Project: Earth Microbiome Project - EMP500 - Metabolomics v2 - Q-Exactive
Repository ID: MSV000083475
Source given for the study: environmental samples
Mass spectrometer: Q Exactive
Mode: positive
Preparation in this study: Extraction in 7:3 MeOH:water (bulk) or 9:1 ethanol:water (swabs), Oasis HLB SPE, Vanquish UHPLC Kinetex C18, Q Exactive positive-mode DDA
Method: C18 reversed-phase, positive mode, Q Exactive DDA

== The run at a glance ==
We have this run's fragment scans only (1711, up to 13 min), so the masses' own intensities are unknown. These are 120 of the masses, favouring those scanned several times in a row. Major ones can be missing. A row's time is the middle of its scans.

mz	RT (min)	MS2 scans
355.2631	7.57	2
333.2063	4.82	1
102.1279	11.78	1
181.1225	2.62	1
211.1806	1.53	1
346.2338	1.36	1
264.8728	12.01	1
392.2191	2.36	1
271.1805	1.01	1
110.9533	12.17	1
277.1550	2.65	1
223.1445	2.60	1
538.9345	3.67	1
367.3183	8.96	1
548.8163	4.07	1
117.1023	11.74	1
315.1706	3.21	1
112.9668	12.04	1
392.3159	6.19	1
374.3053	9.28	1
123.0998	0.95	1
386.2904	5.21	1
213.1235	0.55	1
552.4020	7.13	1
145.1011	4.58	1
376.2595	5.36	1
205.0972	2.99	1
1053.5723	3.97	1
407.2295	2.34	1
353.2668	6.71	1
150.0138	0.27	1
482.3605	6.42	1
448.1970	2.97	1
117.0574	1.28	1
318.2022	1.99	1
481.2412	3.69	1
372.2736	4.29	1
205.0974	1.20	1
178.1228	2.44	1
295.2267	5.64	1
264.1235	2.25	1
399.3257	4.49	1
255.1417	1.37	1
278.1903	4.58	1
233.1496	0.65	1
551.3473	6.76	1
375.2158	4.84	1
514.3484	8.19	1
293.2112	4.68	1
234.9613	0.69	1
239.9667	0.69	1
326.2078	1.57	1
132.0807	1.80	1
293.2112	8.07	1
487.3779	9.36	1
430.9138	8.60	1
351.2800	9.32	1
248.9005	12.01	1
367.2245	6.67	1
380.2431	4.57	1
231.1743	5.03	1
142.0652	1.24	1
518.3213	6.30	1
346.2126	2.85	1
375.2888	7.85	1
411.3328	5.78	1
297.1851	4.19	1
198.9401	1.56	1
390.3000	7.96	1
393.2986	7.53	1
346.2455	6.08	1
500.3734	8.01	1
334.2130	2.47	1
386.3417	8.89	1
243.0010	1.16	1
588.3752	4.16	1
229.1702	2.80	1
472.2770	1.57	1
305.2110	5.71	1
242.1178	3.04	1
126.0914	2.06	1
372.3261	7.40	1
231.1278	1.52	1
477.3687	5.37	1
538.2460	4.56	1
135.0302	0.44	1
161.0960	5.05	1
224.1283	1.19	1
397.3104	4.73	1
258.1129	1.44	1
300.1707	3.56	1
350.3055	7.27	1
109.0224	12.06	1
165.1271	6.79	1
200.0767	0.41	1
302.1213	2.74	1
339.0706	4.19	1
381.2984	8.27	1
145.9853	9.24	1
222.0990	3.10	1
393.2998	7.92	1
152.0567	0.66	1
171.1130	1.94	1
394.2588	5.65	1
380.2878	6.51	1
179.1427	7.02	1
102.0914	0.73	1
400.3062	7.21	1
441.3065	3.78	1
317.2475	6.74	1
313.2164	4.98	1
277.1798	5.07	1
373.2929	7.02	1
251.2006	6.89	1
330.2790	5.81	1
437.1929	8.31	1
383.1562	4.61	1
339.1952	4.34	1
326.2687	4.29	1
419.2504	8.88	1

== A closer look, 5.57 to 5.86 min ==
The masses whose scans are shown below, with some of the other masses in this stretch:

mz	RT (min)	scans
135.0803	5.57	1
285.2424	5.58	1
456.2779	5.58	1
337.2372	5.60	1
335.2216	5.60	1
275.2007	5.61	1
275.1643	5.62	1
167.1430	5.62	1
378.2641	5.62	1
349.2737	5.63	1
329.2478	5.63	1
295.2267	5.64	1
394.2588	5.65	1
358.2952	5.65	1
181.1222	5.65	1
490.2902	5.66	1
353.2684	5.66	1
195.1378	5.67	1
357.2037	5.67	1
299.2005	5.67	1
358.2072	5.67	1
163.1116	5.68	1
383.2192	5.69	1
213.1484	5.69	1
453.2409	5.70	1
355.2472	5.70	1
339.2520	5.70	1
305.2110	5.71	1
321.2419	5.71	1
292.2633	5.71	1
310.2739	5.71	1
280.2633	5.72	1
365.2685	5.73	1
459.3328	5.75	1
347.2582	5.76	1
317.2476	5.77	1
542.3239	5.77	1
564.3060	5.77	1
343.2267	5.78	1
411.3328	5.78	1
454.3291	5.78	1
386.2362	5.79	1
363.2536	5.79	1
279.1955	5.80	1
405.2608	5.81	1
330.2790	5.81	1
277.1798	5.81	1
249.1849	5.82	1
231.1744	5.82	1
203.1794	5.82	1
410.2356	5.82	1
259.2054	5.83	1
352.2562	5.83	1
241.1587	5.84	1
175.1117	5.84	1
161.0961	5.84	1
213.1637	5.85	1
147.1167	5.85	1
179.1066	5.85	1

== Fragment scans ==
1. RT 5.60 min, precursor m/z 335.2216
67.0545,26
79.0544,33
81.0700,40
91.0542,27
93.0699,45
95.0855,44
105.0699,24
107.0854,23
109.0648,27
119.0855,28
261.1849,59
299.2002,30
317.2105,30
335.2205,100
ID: Composition C20H31O4+; not identified further. (p = 1.00).
Annotated peaks: 335.2205: C20H31O4+ (precursor); 317.2105: C20H29O3+ (H2O lost); 299.2002: C20H27O2+ (2 H2O lost); 261.1849: C17H25O2+ (C3H6O2 lost); 119.0855: C9H11+; 109.0648: C7H9O+; 107.0854: C8H11+; 105.0699: C8H9+; 95.0855: C7H11+; 93.0699: C7H9+; 91.0542: C7H7+; 81.0700: C6H9+; 79.0544: C6H7+; 67.0545: C5H7+
Structure candidates, most likely first: CC(C)C1(O)C=C2C(=O)CC3C(C)(C(=O)O)CCCC3(C)C2CC1 as [M+H]+ 0.06; Thromboxane A2, CCCCCC(O)C=CC1OC2CC(O2)C1CC=CCCCC(=O)O as [M+H-H2O]+ 0.04; not listed 0.90

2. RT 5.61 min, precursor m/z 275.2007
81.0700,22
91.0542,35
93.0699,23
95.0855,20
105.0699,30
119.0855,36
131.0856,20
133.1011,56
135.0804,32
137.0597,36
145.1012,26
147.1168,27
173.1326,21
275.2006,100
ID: Composition C18H27O2+; not identified further. (p = 1.00). Class: Fatty Acyls.
Annotated peaks: 275.2006: C18H27O2+ (precursor); 173.1326: C13H17+ (C5H10O2 lost); 147.1168: C11H15+ (C7H12O2 lost); 145.1012: C11H13+ (C7H14O2 lost); 137.0597: C8H9O2+ (C10H18 lost); 135.0804: C9H11O+ (C9H16O lost); 133.1011: C10H13+ (C8H14O2 lost); 131.0856: C10H11+ (C8H16O2 lost); 119.0855: C9H11+ (C9H16O2 lost); 105.0699: C8H9+ (C10H18O2 lost); 95.0855: C7H11+ (C11H16O2 lost); 93.0699: C7H9+ (C11H18O2 lost); 91.0542: C7H7+ (C11H20O2 lost); 81.0700: C6H9+ (C12H18O2 lost)

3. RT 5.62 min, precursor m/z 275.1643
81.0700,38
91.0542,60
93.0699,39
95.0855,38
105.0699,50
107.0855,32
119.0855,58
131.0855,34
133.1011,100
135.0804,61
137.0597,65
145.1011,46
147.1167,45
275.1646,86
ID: Composition C17H23O3+; not identified further. (p = 1.00).
Annotated peaks: 275.1646: C17H23O3+ (precursor); 147.1167: C11H15+ (C6H8O3 lost); 145.1011: C11H13+ (C6H10O3 lost); 137.0597: C8H9O2+ (C9H14O lost); 135.0804: C9H11O+ (C8H12O2 lost); 133.1011: C10H13+ (C7H10O3 lost); 131.0855: C10H11+ (C7H12O3 lost); 119.0855: C9H11+ (C8H12O3 lost); 107.0855: C8H11+ (C9H12O3 lost); 105.0699: C8H9+ (C9H14O3 lost); 95.0855: C7H11+ (C10H12O3 lost); 93.0699: C7H9+ (C10H14O3 lost); 91.0542: C7H7+ (C10H16O3 lost); 81.0700: C6H9+ (C11H14O3 lost)

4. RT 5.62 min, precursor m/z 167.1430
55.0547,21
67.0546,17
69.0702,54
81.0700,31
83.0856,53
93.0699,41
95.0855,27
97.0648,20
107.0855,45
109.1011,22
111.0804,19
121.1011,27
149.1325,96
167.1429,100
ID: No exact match. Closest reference: 12-Hydroxy lauric acid, O=C(O)CCCCCCCCCCCO ([M+H-2H2O]+ 181.1587), shifted by -14.0157 (-CH2). That gives C11H19O+.
Annotated peaks: 167.1429: C11H19O+ (precursor); 149.1325: C11H17+ (H2O lost); 121.1011: C9H13+ (C2H6O lost); 111.0804: C7H11O+ (C4H8 lost); 109.1011: C8H13+ (C3H6O lost); 107.0855: C8H11+ (C3H8O lost); 97.0648: C6H9O+ (C5H10 lost); 95.0855: C7H11+ (C4H8O lost); 93.0699: C7H9+ (C4H10O lost); 83.0856: C6H11+ (C5H8O lost); 81.0700: C6H9+ (C5H10O lost); 69.0702: C5H9+ (C6H10O lost); 67.0546: C5H7+ (C6H12O lost); 55.0547: C4H7+ (C7H12O lost)

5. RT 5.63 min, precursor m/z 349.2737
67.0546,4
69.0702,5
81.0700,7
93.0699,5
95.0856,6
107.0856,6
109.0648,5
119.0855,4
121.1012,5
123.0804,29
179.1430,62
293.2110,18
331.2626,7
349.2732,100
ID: Composition C22H37O3+; not identified further. (p = 0.97).
Annotated peaks: 349.2732: C22H37O3+ (precursor); 331.2626: C22H35O2+ (H2O lost); 293.2110: C18H29O3+ (C4H8 lost); 179.1430: C12H19O+ (C10H18O2 lost); 123.0804: C8H11O+; 121.1012: C9H13+; 119.0855: C9H11+; 109.0648: C7H9O+; 107.0856: C8H11+; 95.0856: C7H11+; 93.0699: C7H9+; 81.0700: C6H9+; 69.0702: C5H9+; 67.0546: C5H7+
Structure candidates for C22H36O3 [M+H]+, most likely first: 12,15-Epoxy-13,14-dimethyleicosa-10,12,14-trienoic acid, CCCCCc1oc(C=CCCCCCCCCC(=O)O)c(C)c1C 0.23; not listed 0.77

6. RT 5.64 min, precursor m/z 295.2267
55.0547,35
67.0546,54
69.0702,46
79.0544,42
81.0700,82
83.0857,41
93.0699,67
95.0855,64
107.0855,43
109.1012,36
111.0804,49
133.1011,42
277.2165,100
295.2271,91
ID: Composition C18H31O3+; not identified further. (p = 1.00).
Annotated peaks: 295.2271: C18H31O3+ (precursor); 277.2165: C18H29O2+ (H2O lost); 133.1011: C10H13+ (C8H18O3 lost); 111.0804: C7H11O+ (C11H20O2 lost); 109.1012: C8H13+ (C10H18O3 lost); 107.0855: C8H11+ (C10H20O3 lost); 95.0855: C7H11+; 93.0699: C7H9+; 83.0857: C6H11+; 81.0700: C6H9+; 79.0544: C6H7+; 69.0702: C5H9+; 67.0546: C5H7+; 55.0547: C4H7+

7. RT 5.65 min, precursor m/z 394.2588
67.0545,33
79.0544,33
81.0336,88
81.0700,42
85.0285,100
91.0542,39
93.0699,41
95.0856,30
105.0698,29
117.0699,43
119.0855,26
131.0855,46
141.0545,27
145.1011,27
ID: acylcarnitine; CAR 15:4;O; C22H35NO5; [M+H]+. Only the carbons, unsaturation and extra oxygens of the chain are known.
Annotated peaks: 145.1011: C11H13+; 141.0545: C7H9O3+; 131.0855: C10H11+; 119.0855: C9H11+; 117.0699: C9H9+; 105.0698: C8H9+; 95.0856: C7H11+; 93.0699: C7H9+; 91.0542: C7H7+; 85.0285: C4H5O2+; 81.0700: C6H9+; 81.0336: C5H5O+; 79.0544: C6H7+; 67.0545: C5H7+

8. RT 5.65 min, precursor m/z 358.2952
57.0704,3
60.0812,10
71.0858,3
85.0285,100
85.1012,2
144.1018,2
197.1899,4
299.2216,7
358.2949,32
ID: Fragments are those of a acylcarnitine. Mass fits CAR 13:0, C20H39NO4, as [M+H]+. The spectrum gives chain length, not branching or attachment site.
Annotated peaks: 358.2949: C20H40NO4+ (precursor); 299.2216: C17H31O4+ (C3H9N lost); 85.0285: C4H5O2+; 60.0812: C3H10N+

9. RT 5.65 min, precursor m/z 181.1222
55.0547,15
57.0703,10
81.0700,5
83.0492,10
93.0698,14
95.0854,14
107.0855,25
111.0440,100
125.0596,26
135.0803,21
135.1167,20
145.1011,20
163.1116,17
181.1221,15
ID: Composition C11H17O2+; not identified further. (p = 1.00).
Annotated peaks: 181.1221: C11H17O2+ (precursor); 163.1116: C11H15O+ (H2O lost); 145.1011: C11H13+ (2 H2O lost); 135.1167: C10H15+ (CH2O2 lost); 135.0803: C9H11O+ (C2H6O lost); 125.0596: C7H9O2+ (C4H8 lost); 111.0440: C6H7O2+ (C5H10 lost); 107.0855: C8H11+ (C3H6O2 lost); 95.0854: C7H11+ (C4H6O2 lost); 93.0698: C7H9+ (C4H8O2 lost); 83.0492: C5H7O+ (C6H10O lost); 81.0700: C6H9+ (C5H8O2 lost); 57.0703: C4H9+ (C7H8O2 lost); 55.0547: C4H7+ (C7H10O2 lost)

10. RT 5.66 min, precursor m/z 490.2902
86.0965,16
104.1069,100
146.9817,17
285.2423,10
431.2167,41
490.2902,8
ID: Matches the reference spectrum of LPC 14:0: C22H46NO7P, ion [M+Na]+. Compound class: lysophosphatidylcholine.
Annotated peaks: 490.2902: C22H46NNaO7P+ (precursor); 431.2167: C19H37NaO7P+ (C3H9N lost); 285.2423: C17H33O3+; 146.9817: C2H5NaO4P+; 104.1069: C5H14NO+; 86.0965: C5H12N+

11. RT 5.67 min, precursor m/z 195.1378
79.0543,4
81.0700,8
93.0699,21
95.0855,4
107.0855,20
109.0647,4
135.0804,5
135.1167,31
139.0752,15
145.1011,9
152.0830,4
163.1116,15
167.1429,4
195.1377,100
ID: Composition C12H19O2+; not identified further. (p = 1.00).
Annotated peaks: 195.1377: C12H19O2+ (precursor); 167.1429: C11H19O+ (CO lost); 163.1116: C11H15O+ (CH4O lost); 152.0830: C9H12O2+•; 145.1011: C11H13+; 139.0752: C8H11O2+ (C4H8 lost); 135.1167: C10H15+ (C2H4O2 lost); 135.0804: C9H11O+ (C3H8O lost); 109.0647: C7H9O+ (C5H10O lost); 107.0855: C8H11+ (C4H8O2 lost); 95.0855: C7H11+ (C5H8O2 lost); 93.0699: C7H9+ (C5H10O2 lost); 81.0700: C6H9+ (C6H10O2 lost); 79.0543: C6H7+ (C6H12O2 lost)

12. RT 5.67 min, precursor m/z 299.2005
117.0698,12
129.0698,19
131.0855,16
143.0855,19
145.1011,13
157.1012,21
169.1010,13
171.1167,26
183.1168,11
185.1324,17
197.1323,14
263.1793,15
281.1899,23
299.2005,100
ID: Composition C20H27O2+; not identified further. (p = 1.00).
Annotated peaks: 299.2005: C20H27O2+ (precursor); 281.1899: C20H25O+ (H2O lost); 263.1793: C20H23+ (2 H2O lost); 197.1323: C15H17+ (C5H10O2 lost); 185.1324: C14H17+ (C6H10O2 lost); 183.1168: C14H15+ (C6H12O2 lost); 171.1167: C13H15+ (C7H12O2 lost); 169.1010: C13H13+ (C7H14O2 lost); 157.1012: C12H13+ (C8H14O2 lost); 145.1011: C11H13+ (C9H14O2 lost); 143.0855: C11H11+ (C9H16O2 lost); 131.0855: C10H11+ (C10H16O2 lost); 129.0698: C10H9+ (C10H18O2 lost); 117.0698: C9H9+ (C11H18O2 lost)

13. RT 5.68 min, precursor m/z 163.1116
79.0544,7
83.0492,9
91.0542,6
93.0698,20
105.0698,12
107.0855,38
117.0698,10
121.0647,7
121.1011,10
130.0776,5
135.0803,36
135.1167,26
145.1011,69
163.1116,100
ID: Level 3: related to the [M+H-H2O]+ ion of 3-(2-methylpropyl)-3a,4,5,6-tetrahydro-2-benzofuran-1(3h)-one, CC(C)CC1OC(=O)C2=CCCCC21, with -CH2 (-14.0157 Da). That gives C11H15O+. Treat the relationship as a lead only.
Annotated peaks: 163.1116: C11H15O+ (precursor); 145.1011: C11H13+ (H2O lost); 135.1167: C10H15+ (CO lost); 135.0803: C9H11O+ (C2H4 lost); 121.1011: C9H13+ (C2H2O lost); 121.0647: C8H9O+ (C3H6 lost); 117.0698: C9H9+ (C2H6O lost); 107.0855: C8H11+ (C3H4O lost); 105.0698: C8H9+ (C3H6O lost); 93.0698: C7H9+ (C4H6O lost); 91.0542: C7H7+ (C4H8O lost); 83.0492: C5H7O+ (C6H8 lost); 79.0544: C6H7+ (C5H8O lost)

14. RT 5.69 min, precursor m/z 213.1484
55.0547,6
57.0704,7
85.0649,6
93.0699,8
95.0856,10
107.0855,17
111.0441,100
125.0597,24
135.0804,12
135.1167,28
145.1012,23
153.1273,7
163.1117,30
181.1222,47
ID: Composition C12H21O3+; not identified further. (p = 1.00).
Annotated peaks: 181.1222: C11H17O2+ (CH4O lost); 163.1117: C11H15O+; 153.1273: C10H17O+ (C2H4O2 lost); 145.1012: C11H13+; 135.1167: C10H15+ (C2H6O3 lost); 135.0804: C9H11O+; 125.0597: C7H9O2+ (C5H12O lost); 111.0441: C6H7O2+ (C6H14O lost); 107.0855: C8H11+ (C4H10O3 lost); 95.0856: C7H11+ (C5H10O3 lost); 93.0699: C7H9+ (C5H12O3 lost); 85.0649: C5H9O+ (C7H12O2 lost); 57.0704: C4H9+ (C8H12O3 lost); 55.0547: C4H7+ (C8H14O3 lost)

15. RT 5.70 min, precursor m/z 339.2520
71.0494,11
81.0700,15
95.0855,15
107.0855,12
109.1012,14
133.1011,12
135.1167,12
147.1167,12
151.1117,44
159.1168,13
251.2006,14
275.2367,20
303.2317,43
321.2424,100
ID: Ion C20H35O4+, likely [M+H]+ of C20H34O4; structure open. (p = 0.79).
Annotated peaks: 321.2424: C20H33O3+ (H2O lost); 303.2317: C20H31O2+ (2 H2O lost); 275.2367: C19H31O+ (CH2O2 + H2O lost); 251.2006: C16H27O2+ (C4H8O2 lost); 159.1168: C12H15+; 151.1117: C10H15O+ (C10H20O3 lost); 147.1167: C11H15+ (C9H20O4 lost); 135.1167: C10H15+; 133.1011: C10H13+; 109.1012: C8H13+; 107.0855: C8H11+; 95.0855: C7H11+; 81.0700: C6H9+; 71.0494: C4H7O+

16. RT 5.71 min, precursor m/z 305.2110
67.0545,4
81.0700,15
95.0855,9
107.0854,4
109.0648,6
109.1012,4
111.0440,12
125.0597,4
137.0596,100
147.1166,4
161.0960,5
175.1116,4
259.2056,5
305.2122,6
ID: Composition C19H29O3+; not identified further. (p = 0.98).
Annotated peaks: 305.2122: C19H29O3+ (precursor); 259.2056: C18H27O+ (CH2O2 lost); 175.1116: C12H15O+ (C7H14O2 lost); 161.0960: C11H13O+ (C8H16O2 lost); 147.1166: C11H15+ (C8H14O3 lost); 137.0596: C8H9O2+ (C11H20O lost); 125.0597: C7H9O2+ (C12H20O lost); 111.0440: C6H7O2+ (C13H22O lost); 109.1012: C8H13+ (C11H16O3 lost); 109.0648: C7H9O+ (C12H20O2 lost); 95.0855: C7H11+; 81.0700: C6H9+

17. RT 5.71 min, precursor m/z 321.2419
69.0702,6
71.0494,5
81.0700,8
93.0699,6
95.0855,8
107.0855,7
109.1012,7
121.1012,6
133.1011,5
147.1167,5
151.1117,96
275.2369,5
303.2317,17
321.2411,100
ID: Comes out with scan 15, and together they fit one molecule, C20H34O4, as [M+H]+ there and [M+H-H2O]+ here. So this ion is probably C20H33O3+.
Annotated peaks: 321.2411: C20H33O3+ (precursor); 303.2317: C20H31O2+ (H2O lost); 275.2369: C19H31O+ (CH2O2 lost); 151.1117: C10H15O+ (C10H18O2 lost); 147.1167: C11H15+ (C9H18O3 lost); 133.1011: C10H13+ (C10H20O3 lost); 121.1012: C9H13+; 109.1012: C8H13+; 107.0855: C8H11+; 95.0855: C7H11+; 93.0699: C7H9+; 81.0700: C6H9+; 71.0494: C4H7O+; 69.0702: C5H9+

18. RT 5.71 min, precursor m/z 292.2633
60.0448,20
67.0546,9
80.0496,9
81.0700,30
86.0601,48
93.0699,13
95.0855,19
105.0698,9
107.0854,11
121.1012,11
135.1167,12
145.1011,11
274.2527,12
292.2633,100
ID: Composition C19H34NO+; not identified further. (p = 0.92).
Annotated peaks: 292.2633: C19H34NO+ (precursor); 274.2527: C19H32N+ (H2O lost); 145.1011: C11H13+; 135.1167: C10H15+ (C9H19NO lost); 121.1012: C9H13+ (C10H21NO lost); 107.0854: C8H11+ (C11H23NO lost); 105.0698: C8H9+ (C11H25NO lost); 95.0855: C7H11+ (C12H23NO lost); 93.0699: C7H9+ (C12H25NO lost); 86.0601: C4H8NO+; 81.0700: C6H9+; 80.0496: C5H6N+; 67.0546: C5H7+; 60.0448: C2H6NO+

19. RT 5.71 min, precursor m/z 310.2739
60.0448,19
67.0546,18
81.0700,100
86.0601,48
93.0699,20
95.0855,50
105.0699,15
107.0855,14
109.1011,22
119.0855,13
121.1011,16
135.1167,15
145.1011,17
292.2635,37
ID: Composition C19H36NO2+; not identified further. (p = 1.00).
Annotated peaks: 292.2635: C19H34NO+ (H2O lost); 145.1011: C11H13+; 135.1167: C10H15+ (C9H21NO2 lost); 121.1011: C9H13+ (C10H23NO2 lost); 119.0855: C9H11+; 109.1011: C8H13+; 107.0855: C8H11+; 105.0699: C8H9+; 95.0855: C7H11+; 93.0699: C7H9+; 86.0601: C4H8NO+; 81.0700: C6H9+; 67.0546: C5H7+; 60.0448: C2H6NO+

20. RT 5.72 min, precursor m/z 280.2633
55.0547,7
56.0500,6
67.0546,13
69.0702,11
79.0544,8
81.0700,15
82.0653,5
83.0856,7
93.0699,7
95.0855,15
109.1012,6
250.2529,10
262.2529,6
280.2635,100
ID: Composition C18H34NO+; not identified further. (p = 0.99).
Annotated peaks: 280.2635: C18H34NO+ (precursor); 262.2529: C18H32N+ (H2O lost); 250.2529: C17H32N+ (CH2O lost); 109.1012: C8H13+ (C10H21NO lost); 95.0855: C7H11+ (C11H23NO lost); 93.0699: C7H9+ (C11H25NO lost); 83.0856: C6H11+ (C12H23NO lost); 82.0653: C5H8N+ (C13H26O lost); 81.0700: C6H9+ (C12H25NO lost); 79.0544: C6H7+; 69.0702: C5H9+; 67.0546: C5H7+; 56.0500: C3H6N+; 55.0547: C4H7+

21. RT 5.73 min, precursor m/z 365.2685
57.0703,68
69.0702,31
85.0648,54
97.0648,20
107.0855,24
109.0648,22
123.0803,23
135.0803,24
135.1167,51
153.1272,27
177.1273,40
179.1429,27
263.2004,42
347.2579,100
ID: Composition C22H37O4+; not identified further. (p = 0.99).
Annotated peaks: 347.2579: C22H35O3+ (H2O lost); 263.2004: C17H27O2+ (C5H10O2 lost); 179.1429: C12H19O+ (C10H18O3 lost); 177.1273: C12H17O+ (C10H20O3 lost); 153.1272: C10H17O+; 135.1167: C10H15+; 135.0803: C9H11O+; 123.0803: C8H11O+; 109.0648: C7H9O+; 107.0855: C8H11+; 97.0648: C6H9O+; 85.0648: C5H9O+; 69.0702: C5H9+; 57.0703: C4H9+

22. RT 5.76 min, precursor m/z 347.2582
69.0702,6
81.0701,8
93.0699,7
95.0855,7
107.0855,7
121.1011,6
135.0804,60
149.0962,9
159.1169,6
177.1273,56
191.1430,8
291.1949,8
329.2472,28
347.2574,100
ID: Composition C22H35O3+; not identified further. (p = 1.00).
Annotated peaks: 347.2574: C22H35O3+ (precursor); 329.2472: C22H33O2+ (H2O lost); 291.1949: C18H27O3+ (C4H8 lost); 191.1430: C13H19O+ (C9H16O2 lost); 177.1273: C12H17O+ (C10H18O2 lost); 159.1169: C12H15+ (C10H20O3 lost); 149.0962: C10H13O+ (C12H22O2 lost); 135.0804: C9H11O+; 121.1011: C9H13+; 107.0855: C8H11+; 95.0855: C7H11+; 93.0699: C7H9+; 81.0701: C6H9+; 69.0702: C5H9+

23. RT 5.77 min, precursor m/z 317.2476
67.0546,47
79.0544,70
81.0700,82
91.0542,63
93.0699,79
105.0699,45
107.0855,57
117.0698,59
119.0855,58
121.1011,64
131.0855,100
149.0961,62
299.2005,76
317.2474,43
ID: Composition C21H33O2+; not identified further. (p = 1.00).
Annotated peaks: 317.2474: C21H33O2+ (precursor); 149.0961: C10H13O+ (C11H20O lost); 131.0855: C10H11+ (C11H22O2 lost); 121.1011: C9H13+ (C12H20O2 lost); 119.0855: C9H11+ (C12H22O2 lost); 117.0698: C9H9+; 107.0855: C8H11+; 105.0699: C8H9+; 93.0699: C7H9+; 91.0542: C7H7+; 81.0700: C6H9+; 79.0544: C6H7+; 67.0546: C5H7+

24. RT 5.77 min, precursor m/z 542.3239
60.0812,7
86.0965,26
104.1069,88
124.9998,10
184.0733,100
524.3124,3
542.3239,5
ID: [M+H]+ of LPC 20:5, C28H48NO7P (rule-based lipid annotation).
Annotated peaks: 542.3239: C28H49NO7P+ (precursor); 184.0733: C5H15NO4P+; 124.9998: C2H6O4P+; 104.1069: C5H14NO+; 86.0965: C5H12N+; 60.0812: C3H10N+

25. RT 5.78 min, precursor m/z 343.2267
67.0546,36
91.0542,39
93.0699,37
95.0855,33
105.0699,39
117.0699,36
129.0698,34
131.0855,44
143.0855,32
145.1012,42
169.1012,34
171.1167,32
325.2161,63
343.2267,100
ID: Composition C22H31O3+; not identified further. (p = 1.00).
Annotated peaks: 343.2267: C22H31O3+ (precursor); 325.2161: C22H29O2+ (H2O lost); 171.1167: C13H15+ (C9H16O3 lost); 169.1012: C13H13+ (C9H18O3 lost); 145.1012: C11H13+ (C11H18O3 lost); 143.0855: C11H11+; 131.0855: C10H11+; 129.0698: C10H9+; 117.0699: C9H9+; 105.0699: C8H9+; 95.0855: C7H11+; 93.0699: C7H9+; 91.0542: C7H7+; 67.0546: C5H7+

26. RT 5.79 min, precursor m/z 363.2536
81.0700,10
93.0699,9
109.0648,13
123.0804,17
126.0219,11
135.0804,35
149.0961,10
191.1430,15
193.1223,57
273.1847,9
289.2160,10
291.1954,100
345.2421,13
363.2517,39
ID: Ion formula probably C22H35O4+. (p = 0.75).
Annotated peaks: 363.2517: C22H35O4+ (precursor); 345.2421: C22H33O3+ (H2O lost); 291.1954: C18H27O3+ (C4H8O lost); 289.2160: C19H29O2+ (C3H6O2 lost); 273.1847: C18H25O2+ (C4H10O2 lost); 193.1223: C12H17O2+ (C10H18O2 lost); 191.1430: C13H19O+ (C9H16O3 lost); 149.0961: C10H13O+; 135.0804: C9H11O+; 123.0804: C8H11O+; 109.0648: C7H9O+; 93.0699: C7H9+; 81.0700: C6H9+

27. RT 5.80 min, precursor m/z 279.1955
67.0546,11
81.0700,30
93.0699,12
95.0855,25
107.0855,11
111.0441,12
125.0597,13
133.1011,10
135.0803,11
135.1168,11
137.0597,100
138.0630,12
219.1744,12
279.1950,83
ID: Composition C17H27O3+; not identified further. (p = 0.99).
Annotated peaks: 279.1950: C17H27O3+ (precursor); 219.1744: C15H23O+ (C2H4O2 lost); 137.0597: C8H9O2+ (C9H18O lost); 135.1168: C10H15+ (C7H12O3 lost); 135.0803: C9H11O+ (C8H16O2 lost); 133.1011: C10H13+ (C7H14O3 lost); 125.0597: C7H9O2+ (C10H18O lost); 111.0441: C6H7O2+ (C11H20O lost); 107.0855: C8H11+ (C9H16O3 lost); 95.0855: C7H11+ (C10H16O3 lost); 93.0699: C7H9+ (C10H18O3 lost); 81.0700: C6H9+ (C11H18O3 lost); 67.0546: C5H7+

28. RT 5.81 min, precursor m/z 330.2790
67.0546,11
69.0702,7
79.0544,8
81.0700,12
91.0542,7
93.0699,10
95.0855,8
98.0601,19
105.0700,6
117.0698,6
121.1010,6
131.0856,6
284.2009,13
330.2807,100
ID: Ion C22H36NO+, likely [M+H]+ of C22H35NO; structure open. (p = 0.75).
Annotated peaks: 330.2807: C22H36NO+ (precursor); 131.0856: C10H11+ (C12H25NO lost); 121.1010: C9H13+; 117.0698: C9H9+; 105.0700: C8H9+; 98.0601: C5H8NO+; 95.0855: C7H11+; 93.0699: C7H9+; 91.0542: C7H7+; 81.0700: C6H9+; 79.0544: C6H7+; 69.0702: C5H9+; 67.0546: C5H7+
Structure candidates for C22H35NO [M+H]+, most likely first: CCCCCC=CCC=CCC=CCC=CCCCC1=NCCO1 (in silico) 0.14; not listed 0.86

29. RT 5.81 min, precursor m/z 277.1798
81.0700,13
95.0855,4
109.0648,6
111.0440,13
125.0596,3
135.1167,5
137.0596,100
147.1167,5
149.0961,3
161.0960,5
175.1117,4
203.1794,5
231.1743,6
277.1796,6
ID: Composition C17H25O3+; not identified further. (p = 1.00).
Annotated peaks: 277.1796: C17H25O3+ (precursor); 231.1743: C16H23O+ (CH2O2 lost); 203.1794: C15H23+ (C2H2O3 lost); 175.1117: C12H15O+ (C5H10O2 lost); 161.0960: C11H13O+ (C6H12O2 lost); 147.1167: C11H15+ (C6H10O3 lost); 137.0596: C8H9O2+ (C9H16O lost); 135.1167: C10H15+ (C7H10O3 lost); 111.0440: C6H7O2+ (C11H18O lost); 109.0648: C7H9O+ (C10H16O2 lost); 95.0855: C7H11+ (C10H14O3 lost); 81.0700: C6H9+ (C11H16O3 lost)

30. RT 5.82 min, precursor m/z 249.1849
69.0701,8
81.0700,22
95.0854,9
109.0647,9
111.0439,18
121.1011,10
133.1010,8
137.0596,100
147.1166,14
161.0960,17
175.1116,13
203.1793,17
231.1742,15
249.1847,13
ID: Composition C16H25O2+; not identified further. (p = 0.99).
Annotated peaks: 249.1847: C16H25O2+ (precursor); 231.1742: C16H23O+ (H2O lost); 203.1793: C15H23+ (CH2O2 lost); 175.1116: C12H15O+ (C4H10O lost); 161.0960: C11H13O+ (C5H12O lost); 147.1166: C11H15+ (C5H10O2 lost); 137.0596: C8H9O2+ (C8H16 lost); 133.1010: C10H13+ (C6H12O2 lost); 121.1011: C9H13+ (C7H12O2 lost); 111.0439: C6H7O2+ (C10H18 lost); 109.0647: C7H9O+ (C9H16O lost); 95.0854: C7H11+ (C9H14O2 lost); 81.0700: C6H9+ (C10H16O2 lost); 69.0701: C5H9+ (C11H16O2 lost)

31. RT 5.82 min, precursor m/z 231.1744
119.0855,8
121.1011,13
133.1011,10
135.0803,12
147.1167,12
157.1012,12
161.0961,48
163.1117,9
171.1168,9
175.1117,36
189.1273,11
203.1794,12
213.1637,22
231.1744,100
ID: Composition C16H23O+; not identified further. (p = 1.00).
Annotated peaks: 231.1744: C16H23O+ (precursor); 213.1637: C16H21+ (H2O lost); 203.1794: C15H23+ (CO lost); 189.1273: C13H17O+ (C3H6 lost); 175.1117: C12H15O+ (C4H8 lost); 171.1168: C13H15+ (C3H8O lost); 163.1117: C11H15O+ (C5H8 lost); 161.0961: C11H13O+ (C5H10 lost); 157.1012: C12H13+ (C4H10O lost); 147.1167: C11H15+ (C5H8O lost); 135.0803: C9H11O+ (C7H12 lost); 133.1011: C10H13+ (C6H10O lost); 121.1011: C9H13+ (C7H10O lost); 119.0855: C9H11+ (C7H12O lost)

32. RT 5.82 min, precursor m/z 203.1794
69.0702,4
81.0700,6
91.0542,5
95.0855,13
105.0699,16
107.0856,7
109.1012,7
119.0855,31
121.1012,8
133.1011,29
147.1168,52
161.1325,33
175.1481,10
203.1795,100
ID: Composition C15H23+; not identified further. (p = 1.00).
Annotated peaks: 203.1795: C15H23+ (precursor); 175.1481: C13H19+ (C2H4 lost); 161.1325: C12H17+ (C3H6 lost); 147.1168: C11H15+ (C4H8 lost); 133.1011: C10H13+ (C5H10 lost); 121.1012: C9H13+ (C6H10 lost); 119.0855: C9H11+ (C6H12 lost); 109.1012: C8H13+ (C7H10 lost); 107.0856: C8H11+ (C7H12 lost); 105.0699: C8H9+ (C7H14 lost); 95.0855: C7H11+ (C8H12 lost); 91.0542: C7H7+ (C8H16 lost); 81.0700: C6H9+ (C9H14 lost); 69.0702: C5H9+ (C10H14 lost)

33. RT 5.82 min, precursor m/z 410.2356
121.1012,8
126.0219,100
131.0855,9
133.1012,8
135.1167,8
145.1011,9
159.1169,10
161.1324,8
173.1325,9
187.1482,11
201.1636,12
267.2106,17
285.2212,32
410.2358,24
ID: Lipid FA 20:5 amide of taurine (C22H35NO4S, [M+H]+), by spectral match. Class: N-acyl amide.
Annotated peaks: 410.2358: C22H36NO4S+ (precursor); 285.2212: C20H29O+ (C2H7NO3S lost); 267.2106: C20H27+; 201.1636: C15H21+; 187.1482: C14H19+; 173.1325: C13H17+; 161.1324: C12H17+; 159.1169: C12H15+; 145.1011: C11H13+; 135.1167: C10H15+; 133.1012: C10H13+; 131.0855: C10H11+; 126.0219: C2H8NO3S+; 121.1012: C9H13+

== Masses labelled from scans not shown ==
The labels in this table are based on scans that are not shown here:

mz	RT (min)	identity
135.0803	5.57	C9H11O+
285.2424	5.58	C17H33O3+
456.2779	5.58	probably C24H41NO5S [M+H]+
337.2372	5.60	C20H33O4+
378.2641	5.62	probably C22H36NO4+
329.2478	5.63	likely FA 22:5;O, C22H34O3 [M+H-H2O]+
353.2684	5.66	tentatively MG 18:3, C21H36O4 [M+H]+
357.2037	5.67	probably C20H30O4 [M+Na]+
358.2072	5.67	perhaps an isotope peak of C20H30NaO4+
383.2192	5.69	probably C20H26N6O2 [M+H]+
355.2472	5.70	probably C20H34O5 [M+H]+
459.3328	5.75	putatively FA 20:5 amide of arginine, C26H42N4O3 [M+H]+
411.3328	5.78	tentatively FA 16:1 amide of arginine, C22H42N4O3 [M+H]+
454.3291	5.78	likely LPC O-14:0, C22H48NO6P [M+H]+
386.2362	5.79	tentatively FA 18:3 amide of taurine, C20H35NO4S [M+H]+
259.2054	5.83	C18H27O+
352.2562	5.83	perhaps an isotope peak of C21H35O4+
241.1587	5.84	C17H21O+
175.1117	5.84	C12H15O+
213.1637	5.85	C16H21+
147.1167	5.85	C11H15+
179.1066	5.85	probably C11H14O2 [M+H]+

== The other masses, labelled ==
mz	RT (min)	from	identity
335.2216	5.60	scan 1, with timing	probably [M+H]+ of the molecule that gives 357.2037 (C20H30O4)
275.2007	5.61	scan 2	C18H27O2+
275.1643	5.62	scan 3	C17H23O3+
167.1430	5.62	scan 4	C11H19O+
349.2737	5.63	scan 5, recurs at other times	C22H37O3+ (perhaps background, or a peak's tail)
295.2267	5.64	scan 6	C18H31O3+
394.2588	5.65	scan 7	CAR 15:4;O, C22H35NO5 [M+H]+
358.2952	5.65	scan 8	CAR 13:0, C20H39NO4 [M+H]+
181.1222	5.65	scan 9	C11H17O2+
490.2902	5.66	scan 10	putatively LPC 14:0, C22H46NO7P [M+Na]+
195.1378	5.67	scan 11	C12H19O2+
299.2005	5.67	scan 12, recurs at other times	C20H27O2+ (perhaps background, or a peak's tail)
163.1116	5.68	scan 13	C11H15O+
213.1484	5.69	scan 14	C12H21O3+
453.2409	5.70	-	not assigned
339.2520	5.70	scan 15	probably C20H34O4 [M+H]+
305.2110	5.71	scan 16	C19H29O3+
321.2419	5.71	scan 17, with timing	probably [M+H-H2O]+ of the molecule that gives 339.2520 (C20H34O4)
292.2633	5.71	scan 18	C19H34NO+
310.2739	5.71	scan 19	C19H36NO2+
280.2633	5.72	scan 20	C18H34NO+
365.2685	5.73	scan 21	C22H37O4+
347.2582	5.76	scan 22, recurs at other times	C22H35O3+ (perhaps background, or a peak's tail)
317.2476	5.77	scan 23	C21H33O2+
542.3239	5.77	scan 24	LPC 20:5, C28H48NO7P [M+H]+
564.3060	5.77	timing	probably [M+Na]+ of the molecule that gives 542.3239 (LPC 20:5)
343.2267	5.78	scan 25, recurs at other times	C22H31O3+ (perhaps background, or a peak's tail)
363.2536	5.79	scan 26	tentatively C22H35O4+
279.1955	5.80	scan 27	C17H27O3+
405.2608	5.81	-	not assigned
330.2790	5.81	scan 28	probably C22H35NO [M+H]+
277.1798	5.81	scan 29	C17H25O3+
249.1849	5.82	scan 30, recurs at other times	C16H25O2+ (perhaps background, or a peak's tail)
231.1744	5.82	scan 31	C16H23O+
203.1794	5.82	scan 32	C15H23+
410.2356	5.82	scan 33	putatively FA 20:5 amide of taurine, C22H35NO4S [M+H]+
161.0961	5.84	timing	probably [M+H-H2O]+ of the molecule that gives 179.1066 (C11H14O2)

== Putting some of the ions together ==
- At 5.67 min, 2 masses probably come from one molecule, C20H30O4: 357.2037 [M+Na]+ and 335.2216 [M+H]+.
- At 5.70 min, 2 masses probably come from one molecule, C20H34O4: 339.2520 [M+H]+ and 321.2419 [M+H-H2O]+.
- At 5.77 min, 2 masses probably come from one molecule, LPC 20:5 (C28H48NO7P): 542.3239 [M+H]+ and 564.3060 [M+Na]+.
- At 5.85 min, 2 masses probably come from one molecule, C11H14O2: 179.1066 [M+H]+ and 161.0961 [M+H-H2O]+.